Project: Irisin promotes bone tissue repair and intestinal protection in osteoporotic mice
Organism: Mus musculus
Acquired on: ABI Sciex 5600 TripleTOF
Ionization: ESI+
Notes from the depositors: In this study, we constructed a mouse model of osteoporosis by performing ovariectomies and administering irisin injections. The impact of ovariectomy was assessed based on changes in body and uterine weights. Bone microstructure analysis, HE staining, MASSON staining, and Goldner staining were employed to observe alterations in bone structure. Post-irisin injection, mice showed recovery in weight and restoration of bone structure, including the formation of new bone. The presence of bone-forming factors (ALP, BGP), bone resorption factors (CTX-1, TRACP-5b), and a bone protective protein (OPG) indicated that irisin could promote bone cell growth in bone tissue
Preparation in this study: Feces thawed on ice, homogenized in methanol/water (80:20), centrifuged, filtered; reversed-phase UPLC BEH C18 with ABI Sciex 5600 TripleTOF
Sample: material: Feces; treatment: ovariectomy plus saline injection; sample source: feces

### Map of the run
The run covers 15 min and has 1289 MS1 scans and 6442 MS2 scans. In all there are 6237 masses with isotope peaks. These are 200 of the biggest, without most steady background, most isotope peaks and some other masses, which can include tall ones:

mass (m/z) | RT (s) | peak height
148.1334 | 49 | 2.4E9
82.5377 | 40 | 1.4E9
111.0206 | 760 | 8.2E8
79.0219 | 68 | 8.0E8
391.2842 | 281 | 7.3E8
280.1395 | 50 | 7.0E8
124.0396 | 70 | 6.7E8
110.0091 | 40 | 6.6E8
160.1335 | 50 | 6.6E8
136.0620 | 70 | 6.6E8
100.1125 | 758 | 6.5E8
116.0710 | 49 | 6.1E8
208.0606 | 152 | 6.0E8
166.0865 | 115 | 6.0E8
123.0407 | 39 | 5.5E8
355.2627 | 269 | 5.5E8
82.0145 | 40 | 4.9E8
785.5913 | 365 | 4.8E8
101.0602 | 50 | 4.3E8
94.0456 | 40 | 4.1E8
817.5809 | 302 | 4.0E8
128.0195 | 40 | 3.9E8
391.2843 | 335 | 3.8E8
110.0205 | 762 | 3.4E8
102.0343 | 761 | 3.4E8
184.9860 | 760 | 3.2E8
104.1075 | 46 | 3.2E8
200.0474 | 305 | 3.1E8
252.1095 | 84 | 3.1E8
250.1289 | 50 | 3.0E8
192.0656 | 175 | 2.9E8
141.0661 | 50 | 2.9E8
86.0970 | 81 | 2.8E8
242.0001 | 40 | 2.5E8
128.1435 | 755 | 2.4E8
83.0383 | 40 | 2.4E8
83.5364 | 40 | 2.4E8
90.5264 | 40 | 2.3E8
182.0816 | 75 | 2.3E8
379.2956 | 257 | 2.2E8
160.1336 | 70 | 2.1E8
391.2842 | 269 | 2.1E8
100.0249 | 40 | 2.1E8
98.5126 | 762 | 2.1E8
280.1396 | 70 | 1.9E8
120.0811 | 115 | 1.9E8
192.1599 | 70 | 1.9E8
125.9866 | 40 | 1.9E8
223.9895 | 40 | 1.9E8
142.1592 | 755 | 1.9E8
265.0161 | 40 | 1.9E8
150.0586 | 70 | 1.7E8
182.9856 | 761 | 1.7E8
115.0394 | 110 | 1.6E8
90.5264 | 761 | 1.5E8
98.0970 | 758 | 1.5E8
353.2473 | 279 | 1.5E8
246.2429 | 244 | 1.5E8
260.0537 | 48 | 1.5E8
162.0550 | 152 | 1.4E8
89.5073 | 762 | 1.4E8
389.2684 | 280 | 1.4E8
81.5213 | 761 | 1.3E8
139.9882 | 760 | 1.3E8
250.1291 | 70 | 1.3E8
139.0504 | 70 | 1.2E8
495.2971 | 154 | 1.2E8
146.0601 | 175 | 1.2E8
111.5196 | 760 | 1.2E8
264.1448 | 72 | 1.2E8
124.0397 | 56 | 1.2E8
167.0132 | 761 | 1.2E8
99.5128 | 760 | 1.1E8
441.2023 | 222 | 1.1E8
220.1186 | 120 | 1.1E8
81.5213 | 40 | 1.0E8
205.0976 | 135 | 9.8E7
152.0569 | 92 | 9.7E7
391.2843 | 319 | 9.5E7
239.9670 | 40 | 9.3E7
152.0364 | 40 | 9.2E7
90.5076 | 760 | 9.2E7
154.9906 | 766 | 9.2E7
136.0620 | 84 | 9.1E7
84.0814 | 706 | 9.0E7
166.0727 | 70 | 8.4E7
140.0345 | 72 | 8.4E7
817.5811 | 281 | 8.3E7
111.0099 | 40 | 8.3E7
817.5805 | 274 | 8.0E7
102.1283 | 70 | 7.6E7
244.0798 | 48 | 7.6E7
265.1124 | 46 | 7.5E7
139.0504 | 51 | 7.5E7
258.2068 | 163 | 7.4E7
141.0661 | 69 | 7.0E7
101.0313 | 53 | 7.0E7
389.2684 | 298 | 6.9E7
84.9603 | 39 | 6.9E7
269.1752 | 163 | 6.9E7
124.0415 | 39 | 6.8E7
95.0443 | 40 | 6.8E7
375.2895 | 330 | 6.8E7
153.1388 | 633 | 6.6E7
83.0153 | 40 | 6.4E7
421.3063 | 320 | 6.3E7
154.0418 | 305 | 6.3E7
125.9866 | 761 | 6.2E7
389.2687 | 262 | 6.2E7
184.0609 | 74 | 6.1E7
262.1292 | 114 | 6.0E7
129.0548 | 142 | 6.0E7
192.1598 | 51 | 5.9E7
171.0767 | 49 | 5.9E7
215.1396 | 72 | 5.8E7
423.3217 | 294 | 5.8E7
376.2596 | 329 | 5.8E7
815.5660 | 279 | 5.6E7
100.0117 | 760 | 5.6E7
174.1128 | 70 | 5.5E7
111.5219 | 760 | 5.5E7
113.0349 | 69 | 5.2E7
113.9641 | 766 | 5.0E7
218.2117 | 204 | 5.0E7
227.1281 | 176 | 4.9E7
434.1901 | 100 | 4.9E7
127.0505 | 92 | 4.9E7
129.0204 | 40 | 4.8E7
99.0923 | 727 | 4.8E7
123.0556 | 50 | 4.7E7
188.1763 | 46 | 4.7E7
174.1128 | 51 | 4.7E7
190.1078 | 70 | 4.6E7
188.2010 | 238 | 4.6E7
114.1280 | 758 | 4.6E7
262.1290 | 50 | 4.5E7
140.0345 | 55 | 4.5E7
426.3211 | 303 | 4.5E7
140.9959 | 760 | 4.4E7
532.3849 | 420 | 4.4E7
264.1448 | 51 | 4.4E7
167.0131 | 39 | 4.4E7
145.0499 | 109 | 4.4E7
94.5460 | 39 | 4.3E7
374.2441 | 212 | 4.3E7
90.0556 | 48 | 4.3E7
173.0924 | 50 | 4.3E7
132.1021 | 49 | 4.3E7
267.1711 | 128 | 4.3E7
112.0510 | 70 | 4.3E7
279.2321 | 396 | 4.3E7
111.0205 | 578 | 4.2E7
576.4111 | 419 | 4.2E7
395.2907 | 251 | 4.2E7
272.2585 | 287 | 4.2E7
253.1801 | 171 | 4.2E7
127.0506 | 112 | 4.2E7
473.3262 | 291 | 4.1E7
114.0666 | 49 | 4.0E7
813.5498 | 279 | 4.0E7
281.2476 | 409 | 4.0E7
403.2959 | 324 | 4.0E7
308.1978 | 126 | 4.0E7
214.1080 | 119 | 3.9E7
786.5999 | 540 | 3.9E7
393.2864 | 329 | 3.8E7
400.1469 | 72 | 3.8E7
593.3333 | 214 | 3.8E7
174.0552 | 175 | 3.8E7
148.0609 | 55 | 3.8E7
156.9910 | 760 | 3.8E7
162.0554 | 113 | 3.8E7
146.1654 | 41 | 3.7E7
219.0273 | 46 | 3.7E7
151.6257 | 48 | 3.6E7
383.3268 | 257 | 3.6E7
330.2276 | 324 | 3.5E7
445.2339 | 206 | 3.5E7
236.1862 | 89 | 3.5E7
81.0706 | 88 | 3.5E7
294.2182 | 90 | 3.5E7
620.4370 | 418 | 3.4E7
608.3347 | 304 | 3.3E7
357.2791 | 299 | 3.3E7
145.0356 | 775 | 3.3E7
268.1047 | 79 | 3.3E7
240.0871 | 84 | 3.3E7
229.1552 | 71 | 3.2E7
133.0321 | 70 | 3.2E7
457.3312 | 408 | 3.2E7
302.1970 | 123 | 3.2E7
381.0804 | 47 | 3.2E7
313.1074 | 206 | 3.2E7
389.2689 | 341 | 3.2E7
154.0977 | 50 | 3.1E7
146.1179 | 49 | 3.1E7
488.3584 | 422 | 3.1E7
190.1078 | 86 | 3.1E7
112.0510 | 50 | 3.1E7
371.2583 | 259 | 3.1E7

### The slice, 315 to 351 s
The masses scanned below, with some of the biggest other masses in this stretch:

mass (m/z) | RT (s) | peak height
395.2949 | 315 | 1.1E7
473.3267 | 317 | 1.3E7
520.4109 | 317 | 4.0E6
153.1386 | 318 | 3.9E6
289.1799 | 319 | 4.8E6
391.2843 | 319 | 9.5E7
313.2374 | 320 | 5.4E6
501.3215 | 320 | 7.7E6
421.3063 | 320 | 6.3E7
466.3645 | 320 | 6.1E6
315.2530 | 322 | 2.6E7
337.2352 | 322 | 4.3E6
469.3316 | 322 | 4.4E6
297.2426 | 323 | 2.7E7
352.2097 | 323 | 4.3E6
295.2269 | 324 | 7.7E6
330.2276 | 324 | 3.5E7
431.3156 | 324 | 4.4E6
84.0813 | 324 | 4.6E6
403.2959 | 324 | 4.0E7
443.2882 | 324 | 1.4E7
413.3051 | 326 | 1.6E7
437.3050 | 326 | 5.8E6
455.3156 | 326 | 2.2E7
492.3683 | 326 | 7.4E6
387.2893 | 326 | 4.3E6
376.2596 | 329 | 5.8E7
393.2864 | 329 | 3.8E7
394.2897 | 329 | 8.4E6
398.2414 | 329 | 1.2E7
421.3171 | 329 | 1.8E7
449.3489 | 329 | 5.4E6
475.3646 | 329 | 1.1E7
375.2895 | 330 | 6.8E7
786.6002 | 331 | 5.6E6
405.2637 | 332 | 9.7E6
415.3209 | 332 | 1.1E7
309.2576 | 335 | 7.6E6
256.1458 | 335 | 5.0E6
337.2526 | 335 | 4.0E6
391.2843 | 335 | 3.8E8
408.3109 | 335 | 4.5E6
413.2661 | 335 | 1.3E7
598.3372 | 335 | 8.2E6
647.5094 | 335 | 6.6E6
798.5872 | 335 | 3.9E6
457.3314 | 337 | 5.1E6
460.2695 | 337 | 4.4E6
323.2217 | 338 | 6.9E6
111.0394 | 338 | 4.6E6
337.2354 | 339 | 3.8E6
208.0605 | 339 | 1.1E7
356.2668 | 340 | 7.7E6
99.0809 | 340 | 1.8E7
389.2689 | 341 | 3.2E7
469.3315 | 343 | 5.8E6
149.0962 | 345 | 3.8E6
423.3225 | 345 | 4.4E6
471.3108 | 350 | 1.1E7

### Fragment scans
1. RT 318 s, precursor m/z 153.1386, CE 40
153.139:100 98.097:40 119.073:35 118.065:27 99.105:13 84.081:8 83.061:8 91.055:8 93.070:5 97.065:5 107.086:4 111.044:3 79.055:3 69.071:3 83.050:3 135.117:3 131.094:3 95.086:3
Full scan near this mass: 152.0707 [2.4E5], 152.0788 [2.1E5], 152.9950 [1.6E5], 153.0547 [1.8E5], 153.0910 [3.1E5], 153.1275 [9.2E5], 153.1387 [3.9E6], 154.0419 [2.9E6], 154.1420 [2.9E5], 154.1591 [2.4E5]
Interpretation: Tentative composition C9H17N2+. This spectrum alone may not be enough to confirm it.
Peak formulas, by exact mass: 69.071 C5H9+ (C4H8N2 lost); 79.055 C6H7+ (C3H10N2 lost); 83.061 C4H7N2+ (C5H10 lost); 84.081 C5H10N+ (C4H7N lost); 93.070 C7H9+ (C2H8N2 lost); 95.086 C7H11+ (C2H6N2 lost); 98.097 C6H12N+ (C3H5N lost); 107.086 C8H11+ (CH6N2 lost); 153.139 C9H17N2+ (precursor)

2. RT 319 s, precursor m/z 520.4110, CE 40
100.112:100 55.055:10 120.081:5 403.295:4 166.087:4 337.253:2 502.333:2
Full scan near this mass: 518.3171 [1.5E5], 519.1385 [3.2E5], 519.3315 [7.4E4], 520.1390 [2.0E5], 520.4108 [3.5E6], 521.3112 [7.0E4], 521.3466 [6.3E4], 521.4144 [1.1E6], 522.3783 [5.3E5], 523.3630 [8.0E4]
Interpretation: Candidate ion formulas, none certain: C30H54N3O4+, score 0.83. Top candidate: [M+H]+ of C30H53N3O4. If C30H54N3O4+: fragments: 120.081 C8H10N+, 100.112 C6H14N+, 55.055 C4H7+.

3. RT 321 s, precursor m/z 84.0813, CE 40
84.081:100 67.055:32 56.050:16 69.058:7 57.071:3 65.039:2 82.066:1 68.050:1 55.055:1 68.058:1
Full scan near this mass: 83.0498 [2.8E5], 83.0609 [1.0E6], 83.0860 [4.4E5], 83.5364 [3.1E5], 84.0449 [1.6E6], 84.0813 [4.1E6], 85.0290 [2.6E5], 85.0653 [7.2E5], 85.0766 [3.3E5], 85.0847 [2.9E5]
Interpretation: C5H10N+; most likely C5H9N as [M+H]+. No structure assigned.
Peak formulas, by exact mass: 56.050 C3H6N+ (C2H4 lost); 57.071 C4H9+ (HCN lost); 67.055 C5H7+ (NH3 lost); 84.081 C5H10N+ (precursor)

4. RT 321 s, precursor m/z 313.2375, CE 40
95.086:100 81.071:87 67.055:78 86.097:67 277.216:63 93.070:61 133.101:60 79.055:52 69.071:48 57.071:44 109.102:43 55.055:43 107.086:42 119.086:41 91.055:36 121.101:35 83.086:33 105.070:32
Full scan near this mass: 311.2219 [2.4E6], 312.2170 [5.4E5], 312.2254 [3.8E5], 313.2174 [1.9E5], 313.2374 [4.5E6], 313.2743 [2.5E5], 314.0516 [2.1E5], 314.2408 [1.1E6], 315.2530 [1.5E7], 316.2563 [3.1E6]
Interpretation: Mass differences fit 2 H2O to 277.216. Small ions: 121.101 C9H13+, 109.102 C8H13+, 107.086 C8H11+, 105.070 C8H9+, 95.086 C7H11+, 93.070 C7H9+, 91.055 C7H7+, 86.097 C5H12N+, 83.086 C6H11+, 81.071 C6H9+, 79.055 C6H7+, 69.071 C5H9+, 67.055 C5H7+, 57.071 C4H9+, 55.055 C4H7+.

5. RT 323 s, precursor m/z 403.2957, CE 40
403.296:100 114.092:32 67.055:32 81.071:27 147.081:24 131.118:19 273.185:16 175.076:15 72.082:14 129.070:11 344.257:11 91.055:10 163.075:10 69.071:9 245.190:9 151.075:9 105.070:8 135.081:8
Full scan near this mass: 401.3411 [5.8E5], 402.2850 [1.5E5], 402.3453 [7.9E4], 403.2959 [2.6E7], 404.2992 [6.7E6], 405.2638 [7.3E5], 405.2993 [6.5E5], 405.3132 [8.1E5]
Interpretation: Tentative composition C24H39N2O3+.
Peak formulas, by exact mass: 67.055 C5H7+; 69.071 C5H9+; 72.082 C4H10N+; 81.071 C6H9+; 91.055 C7H7+; 105.070 C8H9+; 114.092 C6H12NO+; 129.070 C10H9+; 131.118 C6H15N2O+; 135.081 C9H11O+; 147.081 C10H11O+; 151.075 C9H11O2+; 163.075 C10H11O2+; 175.076 C11H11O2+; 245.190 C17H25O+ (C7H14N2O2 lost); 273.185 C18H25O2+ (C6H14N2O lost); 403.296 C24H39N2O3+ (precursor)

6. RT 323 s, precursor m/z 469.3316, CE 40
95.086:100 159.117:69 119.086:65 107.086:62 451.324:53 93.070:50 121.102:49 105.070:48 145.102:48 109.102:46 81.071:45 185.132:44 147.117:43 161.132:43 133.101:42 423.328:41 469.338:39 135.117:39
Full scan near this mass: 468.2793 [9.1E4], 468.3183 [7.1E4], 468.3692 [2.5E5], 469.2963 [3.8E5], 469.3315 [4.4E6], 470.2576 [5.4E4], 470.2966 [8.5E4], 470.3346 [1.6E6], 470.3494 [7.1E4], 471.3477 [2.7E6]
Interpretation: C30H45O4+; most likely C30H44O4 as [M+H]+. No structure assigned. Likely class: Prenol lipids.
Peak formulas, by exact mass: 81.071 C6H9+; 93.070 C7H9+; 95.086 C7H11+; 105.070 C8H9+; 107.086 C8H11+; 109.102 C8H13+; 119.086 C9H11+; 121.102 C9H13+; 133.101 C10H13+; 135.117 C10H15+; 145.102 C11H13+; 147.117 C11H15+; 159.117 C12H15+; 161.132 C12H17+; 185.132 C14H17+; 423.328 C29H43O2+ (CH2O2 lost); 451.324 C30H43O3+ (H2O lost); 469.338 C30H45O4+ (precursor)

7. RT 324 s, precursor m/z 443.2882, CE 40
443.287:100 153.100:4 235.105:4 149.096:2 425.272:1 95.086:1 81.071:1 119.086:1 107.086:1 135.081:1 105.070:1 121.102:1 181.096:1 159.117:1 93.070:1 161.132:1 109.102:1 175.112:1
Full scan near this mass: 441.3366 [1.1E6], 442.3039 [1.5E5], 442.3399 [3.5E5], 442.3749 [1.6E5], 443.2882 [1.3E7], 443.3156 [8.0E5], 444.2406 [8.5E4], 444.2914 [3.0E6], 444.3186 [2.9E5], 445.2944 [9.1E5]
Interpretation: C24H40N2NaO4+; most likely C24H40N2O4 as [M+Na]+. No structure assigned. Another ion of the same compound would help confirm this.
Peak formulas, by exact mass: 81.071 C6H9+; 93.070 C7H9+; 95.086 C7H11+; 105.070 C8H9+; 107.086 C8H11+; 109.102 C8H13+; 119.086 C9H11+; 121.102 C9H13+; 135.081 C9H11O+; 149.096 C10H13O+; 153.100 C6H14N2NaO+; 159.117 C12H15+; 161.132 C12H17+; 175.112 C12H15O+; 181.096 C7H14N2NaO2+; 443.287 C24H40N2NaO4+ (precursor)

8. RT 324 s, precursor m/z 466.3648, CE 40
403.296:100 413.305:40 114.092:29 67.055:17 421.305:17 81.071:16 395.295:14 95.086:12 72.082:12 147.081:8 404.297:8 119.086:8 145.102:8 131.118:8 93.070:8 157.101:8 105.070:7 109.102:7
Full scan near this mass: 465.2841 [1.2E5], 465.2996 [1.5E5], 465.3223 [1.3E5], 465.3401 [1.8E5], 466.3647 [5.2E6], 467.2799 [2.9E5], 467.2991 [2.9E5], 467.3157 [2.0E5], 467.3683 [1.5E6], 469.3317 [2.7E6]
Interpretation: Small ions: 145.102 C11H13+, 119.086 C9H11+, 114.092 C6H12NO+, 109.102 C8H13+, 105.070 C8H9+, 95.086 C7H11+, 93.070 C7H9+, 81.071 C6H9+, 72.082 C4H10N+, 67.055 C5H7+. Candidate ion formulas, none certain: C26H48N3O4+, score 0.34.

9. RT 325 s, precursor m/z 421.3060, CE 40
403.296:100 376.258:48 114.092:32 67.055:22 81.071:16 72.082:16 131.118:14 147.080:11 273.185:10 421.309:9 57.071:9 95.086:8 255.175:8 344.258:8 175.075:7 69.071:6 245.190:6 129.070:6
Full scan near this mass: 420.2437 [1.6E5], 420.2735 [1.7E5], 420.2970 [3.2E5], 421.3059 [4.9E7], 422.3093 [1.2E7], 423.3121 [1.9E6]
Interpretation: C24H41N2O4+; most likely C24H40N2O4 as [M+H]+. No structure assigned. A better scan would help confirm this.
Peak formulas, by exact mass: 57.071 C4H9+; 67.055 C5H7+; 69.071 C5H9+; 72.082 C4H10N+; 81.071 C6H9+; 95.086 C7H11+; 114.092 C6H12NO+; 129.070 C10H9+; 131.118 C6H15N2O+; 147.080 C10H11O+; 175.075 C11H11O2+; 245.190 C17H25O+ (C7H16N2O3 lost); 273.185 C18H25O2+ (C6H16N2O2 lost); 403.296 C24H39N2O3+ (H2O lost); 421.309 C24H41N2O4+ (precursor)

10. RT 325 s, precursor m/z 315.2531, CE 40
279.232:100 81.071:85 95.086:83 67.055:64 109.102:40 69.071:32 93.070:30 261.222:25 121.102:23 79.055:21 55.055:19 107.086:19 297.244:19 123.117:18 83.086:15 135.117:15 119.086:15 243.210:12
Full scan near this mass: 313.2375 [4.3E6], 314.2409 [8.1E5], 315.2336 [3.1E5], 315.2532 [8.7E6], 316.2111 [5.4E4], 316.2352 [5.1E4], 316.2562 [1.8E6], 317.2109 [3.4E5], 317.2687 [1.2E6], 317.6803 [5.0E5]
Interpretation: Tentatively the lipid FA 18:1;O2 (C18H34O4, [M+H]+).
Peak formulas, by exact mass: 55.055 C4H7+; 67.055 C5H7+; 69.071 C5H9+; 79.055 C6H7+; 81.071 C6H9+; 83.086 C6H11+; 93.070 C7H9+; 95.086 C7H11+; 107.086 C8H11+; 109.102 C8H13+; 119.086 C9H11+; 121.102 C9H13+; 123.117 C9H15+ (C9H20O4 lost); 135.117 C10H15+; 261.222 C18H29O+ (3 H2O lost); 279.232 C18H31O2+ (2 H2O lost); 297.244 C18H33O3+ (H2O lost)

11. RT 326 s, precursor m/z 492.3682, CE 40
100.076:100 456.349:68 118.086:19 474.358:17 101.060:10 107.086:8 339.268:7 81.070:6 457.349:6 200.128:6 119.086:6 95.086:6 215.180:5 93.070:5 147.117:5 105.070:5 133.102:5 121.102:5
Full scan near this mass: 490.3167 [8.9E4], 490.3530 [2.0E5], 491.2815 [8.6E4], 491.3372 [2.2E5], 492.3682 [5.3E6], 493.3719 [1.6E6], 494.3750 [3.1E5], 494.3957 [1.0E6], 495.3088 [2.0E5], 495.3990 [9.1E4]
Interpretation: Likely Val-DCA, CC(C)C(NC(=O)CCC(C)C1CCC2C3CCC4CC(O)CCC4(C)C3CC(O)C12C)C(=O)O or a close isomer (C29H49NO5, [M+H]+).
Peak formulas, by exact mass: 81.070 C6H9+; 93.070 C7H9+; 95.086 C7H11+; 100.076 C5H10NO+; 101.060 C5H9O2+; 105.070 C8H9+; 107.086 C8H11+; 118.086 C5H12NO2+; 119.086 C9H11+; 121.102 C9H13+; 133.102 C10H13+; 147.117 C11H15+; 200.128 C10H18NO3+; 215.180 C16H23+; 456.349 C29H46NO3+ (2 H2O lost); 474.358 C29H48NO4+ (H2O lost)

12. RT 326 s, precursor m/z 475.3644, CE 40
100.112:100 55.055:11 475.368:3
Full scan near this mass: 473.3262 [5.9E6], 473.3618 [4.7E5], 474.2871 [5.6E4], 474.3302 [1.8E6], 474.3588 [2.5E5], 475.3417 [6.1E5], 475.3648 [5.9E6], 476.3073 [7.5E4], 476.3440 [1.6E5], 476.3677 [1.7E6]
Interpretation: Candidate ion formulas, none certain: C27H47N4O3+, score 0.72. Top candidate: [M+H]+ of C27H46N4O3. If C27H47N4O3+: fragment formulas: 100.112 C6H14N+, 55.055 C4H7+.

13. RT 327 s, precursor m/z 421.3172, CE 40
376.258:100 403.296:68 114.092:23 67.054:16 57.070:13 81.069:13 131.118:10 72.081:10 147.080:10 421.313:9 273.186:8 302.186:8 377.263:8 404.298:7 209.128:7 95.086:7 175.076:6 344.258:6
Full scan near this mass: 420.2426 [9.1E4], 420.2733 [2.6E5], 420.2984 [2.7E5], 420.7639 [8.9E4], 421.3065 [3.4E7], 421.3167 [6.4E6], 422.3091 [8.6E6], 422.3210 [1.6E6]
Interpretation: Small ions: 95.086 C7H11+, 81.069 C6H9+, 72.081 C4H10N+, 67.054 C5H7+, 57.070 C4H9+. The spectrum may be mixed.

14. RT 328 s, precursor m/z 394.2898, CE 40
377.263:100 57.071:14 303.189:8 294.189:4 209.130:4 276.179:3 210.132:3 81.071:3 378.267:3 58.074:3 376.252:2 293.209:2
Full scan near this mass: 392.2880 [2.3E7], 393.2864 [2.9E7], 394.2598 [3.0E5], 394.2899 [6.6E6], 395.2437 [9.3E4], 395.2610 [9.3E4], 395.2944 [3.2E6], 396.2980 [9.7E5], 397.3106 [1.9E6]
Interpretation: Tentative composition C21H37N4O3+. The selected precursor is its M+1 isotope peak.

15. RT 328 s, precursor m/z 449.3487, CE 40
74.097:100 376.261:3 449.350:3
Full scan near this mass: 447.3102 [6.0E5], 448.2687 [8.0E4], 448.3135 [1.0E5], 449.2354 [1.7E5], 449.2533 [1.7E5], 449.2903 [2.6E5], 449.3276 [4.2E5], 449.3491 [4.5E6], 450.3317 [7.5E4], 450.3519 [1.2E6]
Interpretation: Small ions: 74.097 C4H12N+. Candidate ion formulas, none certain: C25H45N4O3+, score 0.86. Top candidate: [M+H]+ of C25H44N4O3.

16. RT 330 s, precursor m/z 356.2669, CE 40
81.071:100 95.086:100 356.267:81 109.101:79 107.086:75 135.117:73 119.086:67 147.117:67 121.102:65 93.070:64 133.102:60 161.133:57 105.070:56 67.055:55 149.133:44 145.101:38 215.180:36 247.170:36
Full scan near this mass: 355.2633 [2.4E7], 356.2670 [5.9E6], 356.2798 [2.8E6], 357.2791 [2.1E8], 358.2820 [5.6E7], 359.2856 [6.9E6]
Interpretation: Composition C24H35O2+; not identified further. Likely class: Steroids and steroid derivatives. The selected precursor is its M+1 isotope peak.

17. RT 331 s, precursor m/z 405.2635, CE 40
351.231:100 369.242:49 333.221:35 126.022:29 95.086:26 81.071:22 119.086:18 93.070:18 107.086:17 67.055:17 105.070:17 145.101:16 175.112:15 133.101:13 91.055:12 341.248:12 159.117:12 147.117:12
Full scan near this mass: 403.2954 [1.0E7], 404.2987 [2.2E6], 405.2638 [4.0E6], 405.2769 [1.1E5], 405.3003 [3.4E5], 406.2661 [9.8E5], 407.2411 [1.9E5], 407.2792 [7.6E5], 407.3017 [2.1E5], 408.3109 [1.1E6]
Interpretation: C24H37O5+; most likely C24H36O5 as [M+H]+. No structure assigned. Likely class: Steroids and steroid derivatives.
Peak formulas, by exact mass: 67.055 C5H7+; 81.071 C6H9+; 91.055 C7H7+; 93.070 C7H9+; 95.086 C7H11+; 105.070 C8H9+; 107.086 C8H11+; 119.086 C9H11+; 133.101 C10H13+; 145.101 C11H13+; 147.117 C11H15+; 159.117 C12H15+; 175.112 C12H15O+; 333.221 C24H29O+; 341.248 C23H33O2+ (CH2O2 + H2O lost); 369.242 C24H33O3+ (2 H2O lost)
Chance of each structure for C24H36O5 [M+H]+: 0.07 6,7-diketolithocholic acid, CC(CCC(=O)O)C1CCC2C3C(=O)C(=O)C4CC(O)CCC4(C)C3CCC12C; 0.04 2beta,3beta-Dihydroxy-6-oxo-5alpha-chol-7-en-24-oic acid, CC(CCC(=O)O)C1CCC2C3=CC(=O)C4CC(O)C(O)CC4(C)C3CCC21C; 0.89 not listed

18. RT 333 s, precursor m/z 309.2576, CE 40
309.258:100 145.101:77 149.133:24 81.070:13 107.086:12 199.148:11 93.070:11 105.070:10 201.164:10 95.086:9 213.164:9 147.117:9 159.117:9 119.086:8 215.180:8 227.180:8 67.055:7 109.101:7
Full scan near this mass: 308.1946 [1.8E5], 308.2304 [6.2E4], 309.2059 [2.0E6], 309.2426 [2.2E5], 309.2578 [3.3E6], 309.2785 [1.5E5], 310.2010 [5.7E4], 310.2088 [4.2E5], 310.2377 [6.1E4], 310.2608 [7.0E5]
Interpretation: Composition C23H33+; not identified further. May be an in-source fragment.
Peak formulas, by exact mass: 67.055 C5H7+; 81.070 C6H9+; 93.070 C7H9+; 95.086 C7H11+; 105.070 C8H9+; 107.086 C8H11+; 109.101 C8H13+; 119.086 C9H11+ (C14H22 lost); 145.101 C11H13+ (C12H20 lost); 147.117 C11H15+ (C12H18 lost); 149.133 C11H17+ (C12H16 lost); 159.117 C12H15+ (C11H18 lost); 199.148 C15H19+ (C8H14 lost); 201.164 C15H21+ (C8H12 lost); 213.164 C16H21+ (C7H12 lost); 215.180 C16H23+ (C7H10 lost); 227.180 C17H23+ (C6H10 lost); 309.258 C23H33+ (precursor)

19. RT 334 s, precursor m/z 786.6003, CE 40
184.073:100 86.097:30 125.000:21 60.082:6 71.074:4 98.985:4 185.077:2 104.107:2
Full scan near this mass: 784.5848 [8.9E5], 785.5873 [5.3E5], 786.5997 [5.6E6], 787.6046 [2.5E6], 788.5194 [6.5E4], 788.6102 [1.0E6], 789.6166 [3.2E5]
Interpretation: PC 36:2, C44H84NO8P, [M+H]+; phosphatidylcholine by its class-specific fragments. Sum composition; the individual chains are not resolved.
Peak formulas, by exact mass: 60.082 C3H10N+; 86.097 C5H12N+; 125.000 C2H6O4P+; 184.073 C5H15NO4P+

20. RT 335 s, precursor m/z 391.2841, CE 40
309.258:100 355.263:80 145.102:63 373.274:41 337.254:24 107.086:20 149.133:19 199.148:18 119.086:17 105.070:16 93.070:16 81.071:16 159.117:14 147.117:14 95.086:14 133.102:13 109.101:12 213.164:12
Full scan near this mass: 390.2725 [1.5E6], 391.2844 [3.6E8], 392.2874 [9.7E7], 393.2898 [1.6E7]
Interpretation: 12-Ketolithocholic acid, C24H38O4, [M+H]+, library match (level 2). SMILES C(CC(C)C1CCC2C3CCC4CC(O)CCC4(C)C3CC(=O)C12C)C(=O)O. Belongs to Lipids and lipid-like molecules > Steroids and steroid derivatives.
Peak formulas, by exact mass: 81.071 C6H9+; 93.070 C7H9+; 95.086 C7H11+; 105.070 C8H9+; 107.086 C8H11+; 109.101 C8H13+; 119.086 C9H11+; 133.102 C10H13+; 145.102 C11H13+; 147.117 C11H15+; 149.133 C11H17+; 159.117 C12H15+; 199.148 C15H19+ (C9H20O4 lost); 213.164 C16H21+ (C8H18O4 lost); 309.258 C23H33+; 337.254 C24H33O+ (3 H2O lost); 355.263 C24H35O2+ (2 H2O lost); 373.274 C24H37O3+ (H2O lost)

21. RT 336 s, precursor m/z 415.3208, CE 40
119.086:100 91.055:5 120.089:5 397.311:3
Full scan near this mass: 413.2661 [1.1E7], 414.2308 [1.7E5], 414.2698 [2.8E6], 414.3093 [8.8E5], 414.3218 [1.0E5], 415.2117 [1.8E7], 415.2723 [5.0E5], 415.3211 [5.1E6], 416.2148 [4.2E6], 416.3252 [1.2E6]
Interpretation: Composition C27H43O3+; not identified further.
Peak formulas, by exact mass: 91.055 C7H7+; 119.086 C9H11+
Chance of each structure: 0.15 3beta-HYDROXYISOALLOSPIROST-9(11)-ENE, CC1CCC2(OC1)OC1CC3C4CCC5CC(O)CCC5(C)C4=CCC3(C)C1C2C as [M+H]+; 0.04 Delta4-dafachronate, CC(CCCC(C)C1CCC2C3CCC4=CC(=O)CCC4(C)C3CCC12C)C(=O)O as [M+H]+; 0.03 CCC1C(O)C2C(CC(O)C3(C)C(C(C)CC(C)C(=O)O)CCC23)C2(C)CCC(O)CC12 as [M+H-2H2O]+; 0.78 not listed

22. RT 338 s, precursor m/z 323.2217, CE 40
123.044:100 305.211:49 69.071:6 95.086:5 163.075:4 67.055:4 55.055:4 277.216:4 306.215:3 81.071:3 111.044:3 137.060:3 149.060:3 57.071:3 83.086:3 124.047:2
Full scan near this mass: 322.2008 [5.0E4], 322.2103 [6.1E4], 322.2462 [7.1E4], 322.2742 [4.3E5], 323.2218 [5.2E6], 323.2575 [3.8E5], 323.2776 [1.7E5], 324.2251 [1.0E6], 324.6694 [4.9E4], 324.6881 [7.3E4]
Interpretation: C19H31O4+; most likely C19H30O4 as [M+H]+. No structure assigned.
Peak formulas, by exact mass: 67.055 C5H7+; 69.071 C5H9+; 95.086 C7H11+; 123.044 C7H7O2+; 163.075 C10H11O2+ (C9H20O2 lost); 305.211 C19H29O3+ (H2O lost)
Chance of each structure for C19H30O4 [M+H]+: 0.17 O=C(O)CCCCCCCCCCCCc1cc(O)cc(O)c1 (in silico); 0.83 not listed

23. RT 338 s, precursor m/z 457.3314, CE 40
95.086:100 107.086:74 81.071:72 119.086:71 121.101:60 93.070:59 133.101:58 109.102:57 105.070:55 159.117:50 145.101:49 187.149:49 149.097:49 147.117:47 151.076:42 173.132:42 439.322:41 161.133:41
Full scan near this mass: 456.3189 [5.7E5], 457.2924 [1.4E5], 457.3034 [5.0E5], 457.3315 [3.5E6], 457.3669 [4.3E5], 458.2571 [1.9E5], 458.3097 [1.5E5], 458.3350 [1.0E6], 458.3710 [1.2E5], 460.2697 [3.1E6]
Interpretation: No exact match. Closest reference: Asiatic Acid, CC1CCC2(C(=O)O)CCC3(C)C(=CCC4C5(C)CC(O)C(O)C(C)(CO)C5CCC43C)C2C1C ([M+H-H2O]+ 471.3469), shifted by -14.0157 (-CH2). Ion formula C29H45O4+. The link is tentative.
Peak formulas, by exact mass: 81.071 C6H9+; 93.070 C7H9+; 95.086 C7H11+; 105.070 C8H9+; 107.086 C8H11+; 109.102 C8H13+; 119.086 C9H11+; 121.101 C9H13+; 133.101 C10H13+; 145.101 C11H13+; 147.117 C11H15+; 159.117 C12H15+; 161.133 C12H17+; 173.132 C13H17+; 187.149 C14H19+; 439.322 C29H43O3+ (H2O lost)

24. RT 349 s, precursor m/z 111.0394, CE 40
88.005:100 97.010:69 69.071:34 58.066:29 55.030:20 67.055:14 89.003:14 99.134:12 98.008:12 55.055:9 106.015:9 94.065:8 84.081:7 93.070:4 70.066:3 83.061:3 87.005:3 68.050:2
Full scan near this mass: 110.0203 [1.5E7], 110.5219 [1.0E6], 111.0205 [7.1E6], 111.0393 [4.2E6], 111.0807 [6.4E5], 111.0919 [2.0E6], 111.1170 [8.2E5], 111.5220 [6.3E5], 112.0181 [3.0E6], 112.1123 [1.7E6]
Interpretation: Not annotated. The spectrum may be mixed.

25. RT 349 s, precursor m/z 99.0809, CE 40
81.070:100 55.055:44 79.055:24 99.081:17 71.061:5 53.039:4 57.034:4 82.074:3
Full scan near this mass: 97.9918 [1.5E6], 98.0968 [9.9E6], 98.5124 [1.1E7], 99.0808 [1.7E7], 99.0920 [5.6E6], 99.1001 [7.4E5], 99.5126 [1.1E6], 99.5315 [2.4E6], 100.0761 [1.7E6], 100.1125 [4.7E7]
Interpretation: C6H11O+; most likely C6H10O as [M+H]+. No structure assigned. The spectrum may be mixed.
Peak formulas, by exact mass: 53.039 C4H5+ (C2H6O lost); 55.055 C4H7+ (C2H4O lost); 81.070 C6H9+ (H2O lost); 99.081 C6H11O+ (precursor)
Chance of each structure for C6H10O [M+H]+: 0.18 Cyclohexanone, O=C1CCCCC1; 0.08 3-methylcyclopentanone, CC1CCC(=O)C1; 0.07 4-hexen-3-one, CC=CC(=O)CC; 0.67 not listed

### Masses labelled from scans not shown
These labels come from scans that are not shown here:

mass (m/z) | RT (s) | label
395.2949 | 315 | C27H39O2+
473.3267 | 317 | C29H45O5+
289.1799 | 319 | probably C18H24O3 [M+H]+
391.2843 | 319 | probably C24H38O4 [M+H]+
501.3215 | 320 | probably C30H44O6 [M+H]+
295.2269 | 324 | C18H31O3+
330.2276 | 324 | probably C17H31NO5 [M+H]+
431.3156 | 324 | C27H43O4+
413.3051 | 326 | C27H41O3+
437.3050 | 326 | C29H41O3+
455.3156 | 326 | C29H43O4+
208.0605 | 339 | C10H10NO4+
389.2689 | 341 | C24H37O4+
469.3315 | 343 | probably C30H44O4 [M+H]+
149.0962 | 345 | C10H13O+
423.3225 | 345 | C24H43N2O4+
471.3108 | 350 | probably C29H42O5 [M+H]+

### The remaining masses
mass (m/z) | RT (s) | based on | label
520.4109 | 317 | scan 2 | no label
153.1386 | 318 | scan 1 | tentatively C9H17N2+
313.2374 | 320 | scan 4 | no label
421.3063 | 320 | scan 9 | probably C24H40N2O4 [M+H]+
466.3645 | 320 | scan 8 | no label
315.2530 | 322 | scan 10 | tentatively FA 18:1;O2, C18H34O4 [M+H]+
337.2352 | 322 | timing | probably [M+Na]+ of the molecule that gives 315.2530 (tentatively FA 18:1;O2)
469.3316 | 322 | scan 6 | probably C30H44O4 [M+H]+
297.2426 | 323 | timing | probably [M+H-H2O]+ of the molecule that gives 315.2530 (tentatively FA 18:1;O2)
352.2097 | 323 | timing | probably [M+Na]+ of the molecule that gives 330.2276 (C17H31NO5)
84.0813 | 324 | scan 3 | probably C5H9N [M+H]+
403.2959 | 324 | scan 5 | tentatively C24H39N2O3+
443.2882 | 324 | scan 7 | probably C24H40N2O4 [M+Na]+
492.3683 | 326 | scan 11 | likely Val-DCA or an isomer, C29H49NO5 [M+H]+
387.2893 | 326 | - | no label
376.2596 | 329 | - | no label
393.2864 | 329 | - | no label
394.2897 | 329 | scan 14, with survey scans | probably an isotope peak of 393.2864
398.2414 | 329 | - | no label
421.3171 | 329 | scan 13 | no label
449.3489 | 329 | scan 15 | no label
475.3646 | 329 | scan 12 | no label
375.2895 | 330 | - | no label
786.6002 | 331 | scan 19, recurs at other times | PC 36:2, C44H84NO8P [M+H]+ (perhaps background, or a peak's tail)
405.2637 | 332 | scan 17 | probably C24H36O5 [M+H]+
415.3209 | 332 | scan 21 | C27H43O3+
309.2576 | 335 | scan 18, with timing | C23H33+, probably an in-source fragment of the molecule that gives 391.2843 (putatively 12-Ketolithocholic acid)
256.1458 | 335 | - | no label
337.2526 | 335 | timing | probably an in-source fragment of the molecule that gives 391.2843 (putatively 12-Ketolithocholic acid)
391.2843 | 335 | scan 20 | putatively 12-Ketolithocholic acid, C24H38O4 [M+H]+
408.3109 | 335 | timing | probably [M+NH4]+ of the molecule that gives 391.2843 (putatively 12-Ketolithocholic acid)
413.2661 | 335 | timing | probably [M+Na]+ of the molecule that gives 391.2843 (putatively 12-Ketolithocholic acid)
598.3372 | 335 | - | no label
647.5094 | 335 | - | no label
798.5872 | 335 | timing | probably [2M+NH4]+ of the molecule that gives 391.2843 (putatively 12-Ketolithocholic acid)
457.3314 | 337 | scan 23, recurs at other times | C29H45O4+ (perhaps background, or a peak's tail)
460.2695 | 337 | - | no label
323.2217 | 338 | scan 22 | probably C19H30O4 [M+H]+
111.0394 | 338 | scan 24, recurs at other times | no label (perhaps background, or a peak's tail)
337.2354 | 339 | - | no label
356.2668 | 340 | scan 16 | perhaps an isotope peak of C24H35O2+
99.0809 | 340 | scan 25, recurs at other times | probably C6H10O [M+H]+ (the spectrum may be mixed) (perhaps background, or a peak's tail)

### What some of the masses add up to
- At 322 s, 3 masses probably come from one molecule, tentatively FA 18:1;O2 (C18H34O4): 315.2530 [M+H]+, 337.2352 [M+Na]+ and 297.2426 [M+H-H2O]+.
- At 324 s, 2 masses probably come from one molecule, C17H31NO5: 330.2276 [M+H]+ and 352.2097 [M+Na]+.
- At 335 s, 6 masses probably come from one molecule, putatively 12-Ketolithocholic acid (C24H38O4): 391.2843 [M+H]+, 413.2661 [M+Na]+, 408.3109 [M+NH4]+, 798.5872 [2M+NH4]+, 309.2576 fragment and 337.2526 fragment.